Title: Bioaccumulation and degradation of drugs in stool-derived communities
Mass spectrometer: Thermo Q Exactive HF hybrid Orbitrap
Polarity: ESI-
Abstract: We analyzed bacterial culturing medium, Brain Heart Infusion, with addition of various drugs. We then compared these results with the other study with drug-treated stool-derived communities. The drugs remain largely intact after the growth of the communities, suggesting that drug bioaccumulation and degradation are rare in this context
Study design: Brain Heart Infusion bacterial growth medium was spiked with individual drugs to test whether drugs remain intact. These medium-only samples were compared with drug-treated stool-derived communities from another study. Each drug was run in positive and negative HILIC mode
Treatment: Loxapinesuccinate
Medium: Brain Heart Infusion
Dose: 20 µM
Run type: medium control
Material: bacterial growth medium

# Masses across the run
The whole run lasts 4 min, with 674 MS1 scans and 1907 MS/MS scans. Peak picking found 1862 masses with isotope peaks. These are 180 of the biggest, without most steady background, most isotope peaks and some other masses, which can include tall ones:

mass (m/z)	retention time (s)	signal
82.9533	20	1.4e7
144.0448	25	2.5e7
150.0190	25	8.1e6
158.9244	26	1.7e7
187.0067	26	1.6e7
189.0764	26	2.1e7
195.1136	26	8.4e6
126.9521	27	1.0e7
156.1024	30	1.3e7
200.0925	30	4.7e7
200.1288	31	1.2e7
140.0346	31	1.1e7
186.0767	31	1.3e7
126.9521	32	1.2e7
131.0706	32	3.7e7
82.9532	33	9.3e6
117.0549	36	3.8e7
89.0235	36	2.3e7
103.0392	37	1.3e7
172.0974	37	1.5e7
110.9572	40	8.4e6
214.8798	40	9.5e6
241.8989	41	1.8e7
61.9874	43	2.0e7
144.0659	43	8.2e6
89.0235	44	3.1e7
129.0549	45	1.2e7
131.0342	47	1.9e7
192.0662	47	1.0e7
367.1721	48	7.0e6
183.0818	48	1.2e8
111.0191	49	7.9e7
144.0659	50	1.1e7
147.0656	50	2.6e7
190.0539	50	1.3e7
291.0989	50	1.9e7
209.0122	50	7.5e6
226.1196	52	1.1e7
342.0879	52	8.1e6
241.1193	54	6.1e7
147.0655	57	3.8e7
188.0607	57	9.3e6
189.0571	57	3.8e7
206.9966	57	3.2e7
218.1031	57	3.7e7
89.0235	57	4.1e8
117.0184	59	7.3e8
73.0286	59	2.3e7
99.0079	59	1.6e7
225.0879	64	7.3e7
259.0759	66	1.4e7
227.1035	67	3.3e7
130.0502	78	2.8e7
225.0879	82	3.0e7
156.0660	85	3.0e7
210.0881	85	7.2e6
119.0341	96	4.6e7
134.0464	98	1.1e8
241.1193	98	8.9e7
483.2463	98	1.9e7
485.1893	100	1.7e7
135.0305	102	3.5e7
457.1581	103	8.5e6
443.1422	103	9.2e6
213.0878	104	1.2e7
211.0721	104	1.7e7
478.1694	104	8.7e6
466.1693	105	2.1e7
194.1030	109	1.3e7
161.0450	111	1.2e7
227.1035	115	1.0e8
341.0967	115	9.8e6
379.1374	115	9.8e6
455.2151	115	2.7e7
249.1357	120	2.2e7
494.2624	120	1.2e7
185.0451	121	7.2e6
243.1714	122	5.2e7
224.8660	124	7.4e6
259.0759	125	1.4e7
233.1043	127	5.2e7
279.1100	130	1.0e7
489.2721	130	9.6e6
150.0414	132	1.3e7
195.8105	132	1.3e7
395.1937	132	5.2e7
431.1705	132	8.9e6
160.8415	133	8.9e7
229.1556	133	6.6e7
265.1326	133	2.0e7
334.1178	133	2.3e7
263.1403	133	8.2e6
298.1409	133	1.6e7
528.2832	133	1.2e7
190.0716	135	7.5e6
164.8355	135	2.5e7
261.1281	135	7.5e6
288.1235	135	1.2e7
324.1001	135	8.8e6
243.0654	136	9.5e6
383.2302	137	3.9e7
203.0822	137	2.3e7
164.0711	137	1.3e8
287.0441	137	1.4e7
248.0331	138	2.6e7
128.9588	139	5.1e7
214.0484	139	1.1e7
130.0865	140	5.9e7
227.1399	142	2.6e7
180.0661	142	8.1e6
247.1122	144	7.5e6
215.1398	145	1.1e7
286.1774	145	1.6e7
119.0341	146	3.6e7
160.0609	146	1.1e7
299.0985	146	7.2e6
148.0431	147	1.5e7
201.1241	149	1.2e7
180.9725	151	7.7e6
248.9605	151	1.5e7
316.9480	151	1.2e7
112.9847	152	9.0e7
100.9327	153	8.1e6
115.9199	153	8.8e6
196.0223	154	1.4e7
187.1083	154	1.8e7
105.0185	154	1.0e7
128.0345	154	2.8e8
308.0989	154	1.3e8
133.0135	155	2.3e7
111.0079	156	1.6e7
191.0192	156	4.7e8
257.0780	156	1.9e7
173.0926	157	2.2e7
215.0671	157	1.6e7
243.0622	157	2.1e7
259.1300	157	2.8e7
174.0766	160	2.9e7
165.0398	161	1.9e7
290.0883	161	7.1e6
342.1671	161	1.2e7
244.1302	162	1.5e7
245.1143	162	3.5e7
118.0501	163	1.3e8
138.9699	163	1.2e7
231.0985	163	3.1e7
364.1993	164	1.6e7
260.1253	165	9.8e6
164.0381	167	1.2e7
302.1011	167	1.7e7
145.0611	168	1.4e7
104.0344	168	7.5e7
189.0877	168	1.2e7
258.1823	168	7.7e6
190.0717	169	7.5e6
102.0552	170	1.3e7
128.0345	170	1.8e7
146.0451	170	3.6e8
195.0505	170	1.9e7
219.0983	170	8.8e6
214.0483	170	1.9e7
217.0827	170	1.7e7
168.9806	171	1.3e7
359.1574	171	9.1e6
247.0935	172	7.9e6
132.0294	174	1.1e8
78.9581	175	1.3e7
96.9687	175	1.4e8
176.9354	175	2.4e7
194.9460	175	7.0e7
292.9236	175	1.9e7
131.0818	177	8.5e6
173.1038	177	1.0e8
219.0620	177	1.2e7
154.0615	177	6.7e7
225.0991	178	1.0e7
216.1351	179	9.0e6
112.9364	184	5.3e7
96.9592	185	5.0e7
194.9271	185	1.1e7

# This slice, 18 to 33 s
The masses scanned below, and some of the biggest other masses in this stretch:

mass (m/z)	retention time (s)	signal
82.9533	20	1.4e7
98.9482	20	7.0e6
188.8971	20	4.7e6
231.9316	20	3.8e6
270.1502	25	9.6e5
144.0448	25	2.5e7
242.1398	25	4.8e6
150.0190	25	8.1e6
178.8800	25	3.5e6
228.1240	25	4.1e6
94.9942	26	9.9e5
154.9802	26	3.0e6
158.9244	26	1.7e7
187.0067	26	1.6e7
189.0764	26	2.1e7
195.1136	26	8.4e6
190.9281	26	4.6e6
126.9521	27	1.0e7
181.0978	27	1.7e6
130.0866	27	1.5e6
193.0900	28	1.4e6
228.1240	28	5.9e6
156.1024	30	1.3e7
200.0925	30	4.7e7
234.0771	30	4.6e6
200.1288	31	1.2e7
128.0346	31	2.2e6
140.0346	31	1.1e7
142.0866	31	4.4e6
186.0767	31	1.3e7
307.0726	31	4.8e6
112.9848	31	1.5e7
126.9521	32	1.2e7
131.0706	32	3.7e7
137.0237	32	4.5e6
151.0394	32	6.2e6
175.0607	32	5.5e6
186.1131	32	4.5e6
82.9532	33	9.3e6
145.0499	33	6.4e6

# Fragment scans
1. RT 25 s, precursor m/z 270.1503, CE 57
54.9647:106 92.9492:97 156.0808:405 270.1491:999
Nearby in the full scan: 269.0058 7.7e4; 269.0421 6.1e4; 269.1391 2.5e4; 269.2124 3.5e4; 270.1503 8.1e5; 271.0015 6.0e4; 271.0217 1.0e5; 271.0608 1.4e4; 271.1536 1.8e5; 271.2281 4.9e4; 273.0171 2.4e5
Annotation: Ion formula probably C17H20NO2-.
Peak assignments:
  156.0808 = C11H10N-
  270.1491 = precursor

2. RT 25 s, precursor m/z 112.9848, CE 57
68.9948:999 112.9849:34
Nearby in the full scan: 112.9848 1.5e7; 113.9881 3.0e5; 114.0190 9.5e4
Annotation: Likely Trifluoroacetic acid, O=C(O)C(F)(F)F (C2HF3O2, [M-H]-). Class: Carboxylic acids and derivatives. This scan alone may not settle the call.
Ranked candidates for C2HF3O2 [M-H]-:
  Trifluoroacetic acid, O=C(O)C(F)(F)F 0.77
  none of these 0.23
Peak assignments:
  68.9948 = CF3- (CO2 lost)
  112.9849 = precursor

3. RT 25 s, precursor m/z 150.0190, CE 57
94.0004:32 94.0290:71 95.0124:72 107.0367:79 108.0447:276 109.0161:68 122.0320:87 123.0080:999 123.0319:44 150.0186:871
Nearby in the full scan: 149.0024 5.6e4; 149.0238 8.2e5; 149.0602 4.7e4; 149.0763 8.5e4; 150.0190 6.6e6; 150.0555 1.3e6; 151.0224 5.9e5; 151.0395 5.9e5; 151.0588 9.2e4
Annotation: Ion formula probably C7H4NO3-.
Ranked candidates for C7H5NO3 [M-H]-:
  N-(3,6-dioxocyclohexa-1,4-dien-1-yl)formamide, O=CNC1=CC(=O)C=CC1=O 0.07
  1,3-benzoxazole-4,7-diol, Oc1ccc(O)c2ocnc12 0.06
  O=CNC1=CC(=O)C(=O)C=C1 (in silico) 0.05
  1,3-benzoxazole-6,7-diol, Oc1ccc2ncoc2c1O 0.03
  none of these 0.79
Peak assignments:
  94.0290 = C5H4NO- (C2O2 lost)
  95.0124 = C5H3O2- (C2HNO lost)
  150.0186 = precursor

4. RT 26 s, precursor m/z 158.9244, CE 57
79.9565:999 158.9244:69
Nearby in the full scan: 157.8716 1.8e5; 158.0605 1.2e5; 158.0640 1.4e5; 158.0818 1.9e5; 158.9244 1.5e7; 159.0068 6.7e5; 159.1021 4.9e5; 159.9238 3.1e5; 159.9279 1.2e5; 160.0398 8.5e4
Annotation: Tentatively (sulfodisulfanyl)methane, CSSS(=O)(=O)O (CH4O3S3, [M-H]-). This scan alone may not settle the call.
Ranked candidates for CH4O3S3 [M-H]-:
  (sulfodisulfanyl)methane, CSSS(=O)(=O)O 0.69
  none of these 0.31

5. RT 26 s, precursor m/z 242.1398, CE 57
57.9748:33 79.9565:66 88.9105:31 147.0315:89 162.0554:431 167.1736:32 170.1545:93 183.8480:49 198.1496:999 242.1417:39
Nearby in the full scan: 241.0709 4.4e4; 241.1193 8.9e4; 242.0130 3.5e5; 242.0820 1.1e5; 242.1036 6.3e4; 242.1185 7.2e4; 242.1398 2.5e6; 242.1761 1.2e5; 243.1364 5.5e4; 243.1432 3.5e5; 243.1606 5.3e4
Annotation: Ion formula probably C12H20NO4-.
Peak assignments:
  162.0554 = C9H8NO2-
  170.1545 = C10H20NO- (C2O3 lost)
  198.1496 = C11H20NO2- (CO2 lost)

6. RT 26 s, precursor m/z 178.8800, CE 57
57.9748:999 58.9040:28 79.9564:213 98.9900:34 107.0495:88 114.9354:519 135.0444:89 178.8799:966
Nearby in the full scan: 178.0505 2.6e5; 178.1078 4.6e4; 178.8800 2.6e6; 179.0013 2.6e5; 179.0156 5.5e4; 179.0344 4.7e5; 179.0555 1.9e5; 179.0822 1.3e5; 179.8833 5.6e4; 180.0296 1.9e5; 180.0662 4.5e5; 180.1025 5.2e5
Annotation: Likely inorganic or metal-containing ion.

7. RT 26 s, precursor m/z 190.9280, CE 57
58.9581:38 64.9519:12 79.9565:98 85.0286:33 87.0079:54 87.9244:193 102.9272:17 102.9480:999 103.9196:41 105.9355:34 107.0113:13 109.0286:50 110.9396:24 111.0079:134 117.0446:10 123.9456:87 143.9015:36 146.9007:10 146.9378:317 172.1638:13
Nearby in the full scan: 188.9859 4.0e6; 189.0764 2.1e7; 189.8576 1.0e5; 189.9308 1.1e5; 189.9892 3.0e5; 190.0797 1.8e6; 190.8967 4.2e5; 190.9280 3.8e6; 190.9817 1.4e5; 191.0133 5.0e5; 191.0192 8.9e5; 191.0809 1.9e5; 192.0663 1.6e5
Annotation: Likely inorganic or metal-containing ion.

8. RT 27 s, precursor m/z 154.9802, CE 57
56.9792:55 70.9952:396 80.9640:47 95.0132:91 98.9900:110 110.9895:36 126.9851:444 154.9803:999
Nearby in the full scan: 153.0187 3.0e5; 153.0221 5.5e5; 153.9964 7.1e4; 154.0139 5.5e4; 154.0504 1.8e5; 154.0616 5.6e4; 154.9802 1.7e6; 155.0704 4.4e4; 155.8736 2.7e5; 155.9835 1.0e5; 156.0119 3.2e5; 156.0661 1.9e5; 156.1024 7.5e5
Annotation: Likely formula C6H4O3S ([M-H]-, ion C6H3O3S-).
Ranked candidates for C6H4O3S [M-H]-:
  2-hydroxy-6-sulfanylcyclohexa-2,5-diene-1,4-dione, O=C1C=C(O)C(=O)C(S)=C1 0.19
  2-hydroxy-3-sulfanylcyclohexa-2,5-diene-1,4-dione, O=C1C=CC(=O)C(S)=C1O 0.19
  thieno[3,2-b]furan-2,5-diol, Oc1cc2sc(O)cc2o1 0.04
  none of these 0.58
Peak assignments:
  56.9792 = C2HS- (C4H2O3 lost)
  70.9952 = C3H3S- (C3O3 lost)
  95.0132 = C5H3O2- (COS lost)
  98.9900 = C4H3OS- (C2O2 lost)
  110.9895 = C5H3OS- (CO2 lost)
  126.9851 = C5H3O2S- (CO lost)
  154.9803 = precursor

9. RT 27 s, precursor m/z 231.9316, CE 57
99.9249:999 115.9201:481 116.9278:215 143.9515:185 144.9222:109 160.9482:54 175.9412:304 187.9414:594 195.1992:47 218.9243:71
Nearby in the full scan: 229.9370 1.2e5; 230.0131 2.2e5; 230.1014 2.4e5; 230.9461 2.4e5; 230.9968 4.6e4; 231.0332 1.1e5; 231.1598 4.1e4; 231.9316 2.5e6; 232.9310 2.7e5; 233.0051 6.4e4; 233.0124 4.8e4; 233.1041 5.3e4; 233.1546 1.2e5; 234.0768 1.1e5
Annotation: Likely inorganic or metal-containing ion.

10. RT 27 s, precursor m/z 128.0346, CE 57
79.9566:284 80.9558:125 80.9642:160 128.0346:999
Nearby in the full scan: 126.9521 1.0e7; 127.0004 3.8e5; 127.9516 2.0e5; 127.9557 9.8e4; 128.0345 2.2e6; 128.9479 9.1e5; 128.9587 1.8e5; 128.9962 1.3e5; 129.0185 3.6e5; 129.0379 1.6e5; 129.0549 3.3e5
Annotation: Ion formula probably C5H6NO3-.

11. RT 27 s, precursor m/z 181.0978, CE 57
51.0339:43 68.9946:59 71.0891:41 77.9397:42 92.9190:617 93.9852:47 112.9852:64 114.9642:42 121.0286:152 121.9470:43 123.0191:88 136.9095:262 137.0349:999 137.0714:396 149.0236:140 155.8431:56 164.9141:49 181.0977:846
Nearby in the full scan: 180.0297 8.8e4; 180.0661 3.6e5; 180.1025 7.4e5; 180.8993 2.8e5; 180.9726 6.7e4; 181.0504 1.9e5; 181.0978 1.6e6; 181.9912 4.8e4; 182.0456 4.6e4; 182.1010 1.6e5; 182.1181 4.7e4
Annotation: Likely formula C9H14N2O2 ([M-H]-, ion C9H13N2O2-).
Ranked candidates for C9H14N2O2 [M-H]-:
  5-pentan-2-yl-1H-pyrimidine-2,4-dione, CCCC(C)c1c[nH]c(=O)[nH]c1=O 0.26
  CCC1(CC)C(=O)NC(=O)N=C1C (in silico) 0.07
  6-methyl-5-(2-methylpropyl)-1H-pyrimidine-2,4-dione, Cc1[nH]c(=O)[nH]c(=O)c1CC(C)C 0.05
  5,5-diethyl-2-methyl-1H-pyrimidine-4,6-dione, CCC1(CC)C(=O)N=C(C)NC1=O 0.03
  none of these 0.59
Peak assignments:
  121.0286 = C7H5O2- (C2H8N2 lost)
  123.0191 = C5H3N2O2- (C4H10 lost)
  137.0349 = C6H5N2O2- (C3H8 lost)
  137.0714 = C7H9N2O- (C2H4O lost)
  181.0977 = precursor

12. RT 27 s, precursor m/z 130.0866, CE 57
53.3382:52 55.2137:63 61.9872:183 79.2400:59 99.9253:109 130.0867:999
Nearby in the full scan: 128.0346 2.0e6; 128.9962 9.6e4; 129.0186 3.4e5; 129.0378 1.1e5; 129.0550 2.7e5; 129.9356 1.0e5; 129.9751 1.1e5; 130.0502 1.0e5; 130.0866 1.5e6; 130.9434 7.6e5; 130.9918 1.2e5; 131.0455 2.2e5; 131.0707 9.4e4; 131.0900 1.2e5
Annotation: Ion formula probably C6H12NO2-. This scan alone may not settle the call.

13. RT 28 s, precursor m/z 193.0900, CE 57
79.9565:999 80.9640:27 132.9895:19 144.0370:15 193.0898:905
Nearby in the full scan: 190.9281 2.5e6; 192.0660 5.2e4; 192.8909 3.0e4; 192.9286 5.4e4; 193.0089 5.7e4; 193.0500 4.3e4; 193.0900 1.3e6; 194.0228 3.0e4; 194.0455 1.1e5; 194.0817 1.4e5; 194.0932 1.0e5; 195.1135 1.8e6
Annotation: Likely formula C8H18O3S ([M-H]-, ion C8H17O3S-).
Ranked candidates for C8H18O3S [M-H]-:
  octane-1-sulfonic acid, CCCCCCCCS(=O)(=O)O 0.21
  none of these 0.79

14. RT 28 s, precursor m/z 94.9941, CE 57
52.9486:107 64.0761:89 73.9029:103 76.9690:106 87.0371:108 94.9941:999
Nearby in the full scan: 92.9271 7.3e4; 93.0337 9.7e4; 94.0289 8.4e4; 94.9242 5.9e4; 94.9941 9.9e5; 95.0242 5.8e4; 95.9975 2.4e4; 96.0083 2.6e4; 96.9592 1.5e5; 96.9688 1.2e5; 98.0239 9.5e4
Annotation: Likely inorganic or metal-containing ion.

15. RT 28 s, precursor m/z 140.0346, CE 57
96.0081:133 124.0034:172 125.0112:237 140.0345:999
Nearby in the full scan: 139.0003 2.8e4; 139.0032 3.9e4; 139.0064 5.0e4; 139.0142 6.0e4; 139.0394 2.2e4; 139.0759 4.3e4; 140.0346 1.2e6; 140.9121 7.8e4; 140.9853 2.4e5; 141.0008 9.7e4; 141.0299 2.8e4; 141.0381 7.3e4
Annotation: Likely formula C6H7NO3 ([M-H]-, ion C6H6NO3-).
Peak assignments:
  96.0081 = C4H2NO2- (C2H4O lost)
  140.0345 = precursor

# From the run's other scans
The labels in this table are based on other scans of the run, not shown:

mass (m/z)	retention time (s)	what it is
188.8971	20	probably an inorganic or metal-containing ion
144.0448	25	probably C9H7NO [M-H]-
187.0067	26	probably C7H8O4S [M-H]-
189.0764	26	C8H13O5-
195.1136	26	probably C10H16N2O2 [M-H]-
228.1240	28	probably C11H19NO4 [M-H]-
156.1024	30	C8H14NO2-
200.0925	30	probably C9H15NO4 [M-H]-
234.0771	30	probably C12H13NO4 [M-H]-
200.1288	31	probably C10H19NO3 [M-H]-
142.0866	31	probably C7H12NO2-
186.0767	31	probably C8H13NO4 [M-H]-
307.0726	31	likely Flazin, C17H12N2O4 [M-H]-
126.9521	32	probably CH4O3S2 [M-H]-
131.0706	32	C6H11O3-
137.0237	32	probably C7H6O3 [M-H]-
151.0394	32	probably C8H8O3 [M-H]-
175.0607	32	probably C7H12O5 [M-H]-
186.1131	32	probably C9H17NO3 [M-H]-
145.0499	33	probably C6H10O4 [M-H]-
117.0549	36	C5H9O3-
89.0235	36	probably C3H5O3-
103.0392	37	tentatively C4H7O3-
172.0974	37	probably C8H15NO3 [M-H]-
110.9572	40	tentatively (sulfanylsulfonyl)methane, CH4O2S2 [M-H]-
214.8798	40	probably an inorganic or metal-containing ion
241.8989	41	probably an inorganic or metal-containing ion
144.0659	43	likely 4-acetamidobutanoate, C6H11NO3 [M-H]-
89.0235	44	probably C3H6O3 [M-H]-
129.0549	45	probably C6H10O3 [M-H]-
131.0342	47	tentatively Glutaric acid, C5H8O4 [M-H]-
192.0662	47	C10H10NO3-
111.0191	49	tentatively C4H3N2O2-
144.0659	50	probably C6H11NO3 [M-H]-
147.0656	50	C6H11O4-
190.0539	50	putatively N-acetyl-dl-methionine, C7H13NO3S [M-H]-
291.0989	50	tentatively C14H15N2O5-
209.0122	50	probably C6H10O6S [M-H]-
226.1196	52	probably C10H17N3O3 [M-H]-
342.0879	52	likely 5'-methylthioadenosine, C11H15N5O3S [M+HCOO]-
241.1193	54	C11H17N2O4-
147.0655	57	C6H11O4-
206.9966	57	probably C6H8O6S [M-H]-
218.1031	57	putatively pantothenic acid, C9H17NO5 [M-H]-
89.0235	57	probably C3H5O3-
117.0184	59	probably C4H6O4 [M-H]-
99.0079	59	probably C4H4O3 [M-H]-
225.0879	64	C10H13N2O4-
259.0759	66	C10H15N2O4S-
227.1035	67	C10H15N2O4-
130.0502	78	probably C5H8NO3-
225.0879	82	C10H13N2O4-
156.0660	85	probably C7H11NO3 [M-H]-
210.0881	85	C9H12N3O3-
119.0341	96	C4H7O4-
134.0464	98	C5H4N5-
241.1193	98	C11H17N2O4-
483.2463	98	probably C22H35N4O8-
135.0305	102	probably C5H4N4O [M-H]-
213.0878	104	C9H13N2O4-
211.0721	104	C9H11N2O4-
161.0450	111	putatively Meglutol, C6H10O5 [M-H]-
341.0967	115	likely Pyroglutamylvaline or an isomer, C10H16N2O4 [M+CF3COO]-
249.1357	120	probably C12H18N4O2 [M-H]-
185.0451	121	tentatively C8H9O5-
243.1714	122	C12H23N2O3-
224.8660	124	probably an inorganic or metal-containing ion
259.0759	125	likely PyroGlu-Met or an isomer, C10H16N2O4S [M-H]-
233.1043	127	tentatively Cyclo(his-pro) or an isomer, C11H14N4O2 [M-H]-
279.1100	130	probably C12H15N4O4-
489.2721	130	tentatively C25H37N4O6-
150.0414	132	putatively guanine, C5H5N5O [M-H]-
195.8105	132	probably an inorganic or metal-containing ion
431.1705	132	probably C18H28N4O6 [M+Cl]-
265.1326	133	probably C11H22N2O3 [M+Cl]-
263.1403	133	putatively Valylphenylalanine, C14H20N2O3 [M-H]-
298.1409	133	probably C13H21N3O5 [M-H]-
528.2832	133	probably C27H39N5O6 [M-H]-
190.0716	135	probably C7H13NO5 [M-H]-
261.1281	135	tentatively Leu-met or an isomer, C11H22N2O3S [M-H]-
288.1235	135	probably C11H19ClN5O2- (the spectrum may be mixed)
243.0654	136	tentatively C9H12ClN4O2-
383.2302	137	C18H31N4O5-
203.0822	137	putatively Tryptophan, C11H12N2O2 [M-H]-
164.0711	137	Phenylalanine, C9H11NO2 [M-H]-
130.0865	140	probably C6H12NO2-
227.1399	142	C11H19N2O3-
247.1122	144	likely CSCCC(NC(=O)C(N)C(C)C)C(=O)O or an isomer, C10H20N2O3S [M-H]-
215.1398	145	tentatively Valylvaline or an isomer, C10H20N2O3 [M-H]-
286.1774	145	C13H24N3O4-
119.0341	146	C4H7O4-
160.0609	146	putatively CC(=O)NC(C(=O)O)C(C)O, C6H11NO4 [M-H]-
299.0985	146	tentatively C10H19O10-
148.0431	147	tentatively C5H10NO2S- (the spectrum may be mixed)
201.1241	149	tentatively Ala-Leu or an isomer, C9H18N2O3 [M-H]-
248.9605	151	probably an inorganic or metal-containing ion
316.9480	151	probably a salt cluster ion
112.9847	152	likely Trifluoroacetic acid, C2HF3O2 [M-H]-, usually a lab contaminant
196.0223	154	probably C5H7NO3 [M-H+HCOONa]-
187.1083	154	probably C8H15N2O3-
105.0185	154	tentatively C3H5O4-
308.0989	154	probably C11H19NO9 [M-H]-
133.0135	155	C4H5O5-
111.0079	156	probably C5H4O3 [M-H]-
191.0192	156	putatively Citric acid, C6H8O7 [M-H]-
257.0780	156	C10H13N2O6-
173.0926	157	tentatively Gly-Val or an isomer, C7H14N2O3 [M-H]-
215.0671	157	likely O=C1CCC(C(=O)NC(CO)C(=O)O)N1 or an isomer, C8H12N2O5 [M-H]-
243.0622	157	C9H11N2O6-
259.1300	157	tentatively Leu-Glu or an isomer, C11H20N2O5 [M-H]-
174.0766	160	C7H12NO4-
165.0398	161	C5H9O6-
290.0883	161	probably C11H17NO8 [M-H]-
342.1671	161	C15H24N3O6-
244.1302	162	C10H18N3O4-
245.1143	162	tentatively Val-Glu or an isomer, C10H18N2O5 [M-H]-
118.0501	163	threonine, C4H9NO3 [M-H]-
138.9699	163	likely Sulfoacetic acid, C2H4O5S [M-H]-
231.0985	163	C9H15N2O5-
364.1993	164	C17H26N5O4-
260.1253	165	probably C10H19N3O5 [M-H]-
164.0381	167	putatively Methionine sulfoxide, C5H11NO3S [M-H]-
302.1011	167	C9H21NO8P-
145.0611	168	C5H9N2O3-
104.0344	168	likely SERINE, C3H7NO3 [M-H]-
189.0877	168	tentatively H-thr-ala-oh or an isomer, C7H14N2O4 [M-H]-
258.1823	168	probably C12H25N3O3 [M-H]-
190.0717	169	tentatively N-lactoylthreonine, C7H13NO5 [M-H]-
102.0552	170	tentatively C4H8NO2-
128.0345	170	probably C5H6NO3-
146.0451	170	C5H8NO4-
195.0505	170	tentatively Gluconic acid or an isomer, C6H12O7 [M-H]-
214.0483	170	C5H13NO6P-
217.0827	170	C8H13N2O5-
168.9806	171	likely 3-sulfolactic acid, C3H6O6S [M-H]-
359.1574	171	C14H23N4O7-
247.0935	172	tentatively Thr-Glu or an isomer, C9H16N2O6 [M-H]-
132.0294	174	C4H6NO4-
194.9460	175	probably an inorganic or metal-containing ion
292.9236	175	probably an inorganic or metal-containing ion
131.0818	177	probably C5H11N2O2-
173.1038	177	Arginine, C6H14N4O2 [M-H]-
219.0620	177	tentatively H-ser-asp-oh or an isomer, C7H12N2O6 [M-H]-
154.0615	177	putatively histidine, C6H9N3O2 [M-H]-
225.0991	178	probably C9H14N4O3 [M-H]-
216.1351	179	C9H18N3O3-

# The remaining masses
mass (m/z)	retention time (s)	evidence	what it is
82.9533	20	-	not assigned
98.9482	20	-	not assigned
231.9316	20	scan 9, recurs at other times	probably an inorganic or metal-containing ion (perhaps background, or a peak's tail)
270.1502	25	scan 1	tentatively C17H20NO2-
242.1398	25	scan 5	tentatively C12H20NO4-
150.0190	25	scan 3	tentatively C7H4NO3-
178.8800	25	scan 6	probably an inorganic or metal-containing ion
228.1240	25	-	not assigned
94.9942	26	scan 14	probably an inorganic or metal-containing ion
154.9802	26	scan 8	probably C6H4O3S [M-H]-
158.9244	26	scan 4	tentatively (sulfodisulfanyl)methane, CH4O3S3 [M-H]-
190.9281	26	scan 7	probably an inorganic or metal-containing ion
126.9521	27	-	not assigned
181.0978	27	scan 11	probably C9H14N2O2 [M-H]-
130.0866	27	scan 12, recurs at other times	tentatively C6H12NO2- (perhaps background, or a peak's tail)
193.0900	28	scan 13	probably C8H18O3S [M-H]-
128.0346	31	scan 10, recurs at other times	tentatively C5H6NO3- (perhaps background, or a peak's tail)
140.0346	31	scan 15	probably C6H7NO3 [M-H]-
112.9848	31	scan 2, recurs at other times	likely Trifluoroacetic acid, C2HF3O2 [M-H]-, usually a lab contaminant (perhaps background, or a peak's tail)
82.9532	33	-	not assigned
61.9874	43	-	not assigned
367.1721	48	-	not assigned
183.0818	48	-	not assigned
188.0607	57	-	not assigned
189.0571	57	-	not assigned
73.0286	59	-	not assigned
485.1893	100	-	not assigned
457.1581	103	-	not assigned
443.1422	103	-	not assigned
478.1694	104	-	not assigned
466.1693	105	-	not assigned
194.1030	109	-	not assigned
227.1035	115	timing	probably [M-H]- of the molecule that gives 341.0967 (likely Pyroglutamylvaline or an isomer)
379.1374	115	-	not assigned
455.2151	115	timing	probably [2M-H]- of the molecule that gives 341.0967 (likely Pyroglutamylvaline or an isomer)
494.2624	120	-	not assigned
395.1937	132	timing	probably [M-H]- of the molecule that gives 431.1705 (C18H28N4O6)
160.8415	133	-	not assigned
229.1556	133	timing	probably [M-H]- of the molecule that gives 265.1326 (C11H22N2O3)
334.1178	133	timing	probably [M+Cl]- of the molecule that gives 298.1409 (C13H21N3O5)
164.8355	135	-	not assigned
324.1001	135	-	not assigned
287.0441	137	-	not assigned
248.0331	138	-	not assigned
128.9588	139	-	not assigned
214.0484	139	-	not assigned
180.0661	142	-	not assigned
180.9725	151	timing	probably [M-H+HCOONa]- of the molecule that gives 112.9847 (likely Trifluoroacetic acid), usually a lab contaminant
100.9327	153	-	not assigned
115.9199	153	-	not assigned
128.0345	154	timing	probably [M-H]- of the molecule that gives 196.0223 (C5H7NO3)
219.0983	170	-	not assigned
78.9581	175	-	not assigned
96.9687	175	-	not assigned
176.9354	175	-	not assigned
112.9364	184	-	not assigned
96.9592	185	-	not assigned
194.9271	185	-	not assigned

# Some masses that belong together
- At 115 s, 3 masses probably come from one molecule, likely Pyroglutamylvaline or an isomer (C10H16N2O4): 341.0967 [M+CF3COO]-, 227.1035 [M-H]- and 455.2151 [2M-H]-.
- At 132 s, 2 masses probably come from one molecule, C18H28N4O6: 431.1705 [M+Cl]- and 395.1937 [M-H]-.
- At 133 s, 2 masses probably come from one molecule, C11H22N2O3: 265.1326 [M+Cl]- and 229.1556 [M-H]-.
- At 133 s, 2 masses probably come from one molecule, C13H21N3O5: 298.1409 [M-H]- and 334.1178 [M+Cl]-.
- At 152 s, 2 masses probably come from one molecule, likely Trifluoroacetic acid (C2HF3O2), usually a lab contaminant: 112.9847 [M-H]- and 180.9725 [M-H+HCOONa]-.
- At 154 s, 2 masses probably come from one molecule, C5H7NO3: 196.0223 [M-H+HCOONa]- and 128.0345 [M-H]-.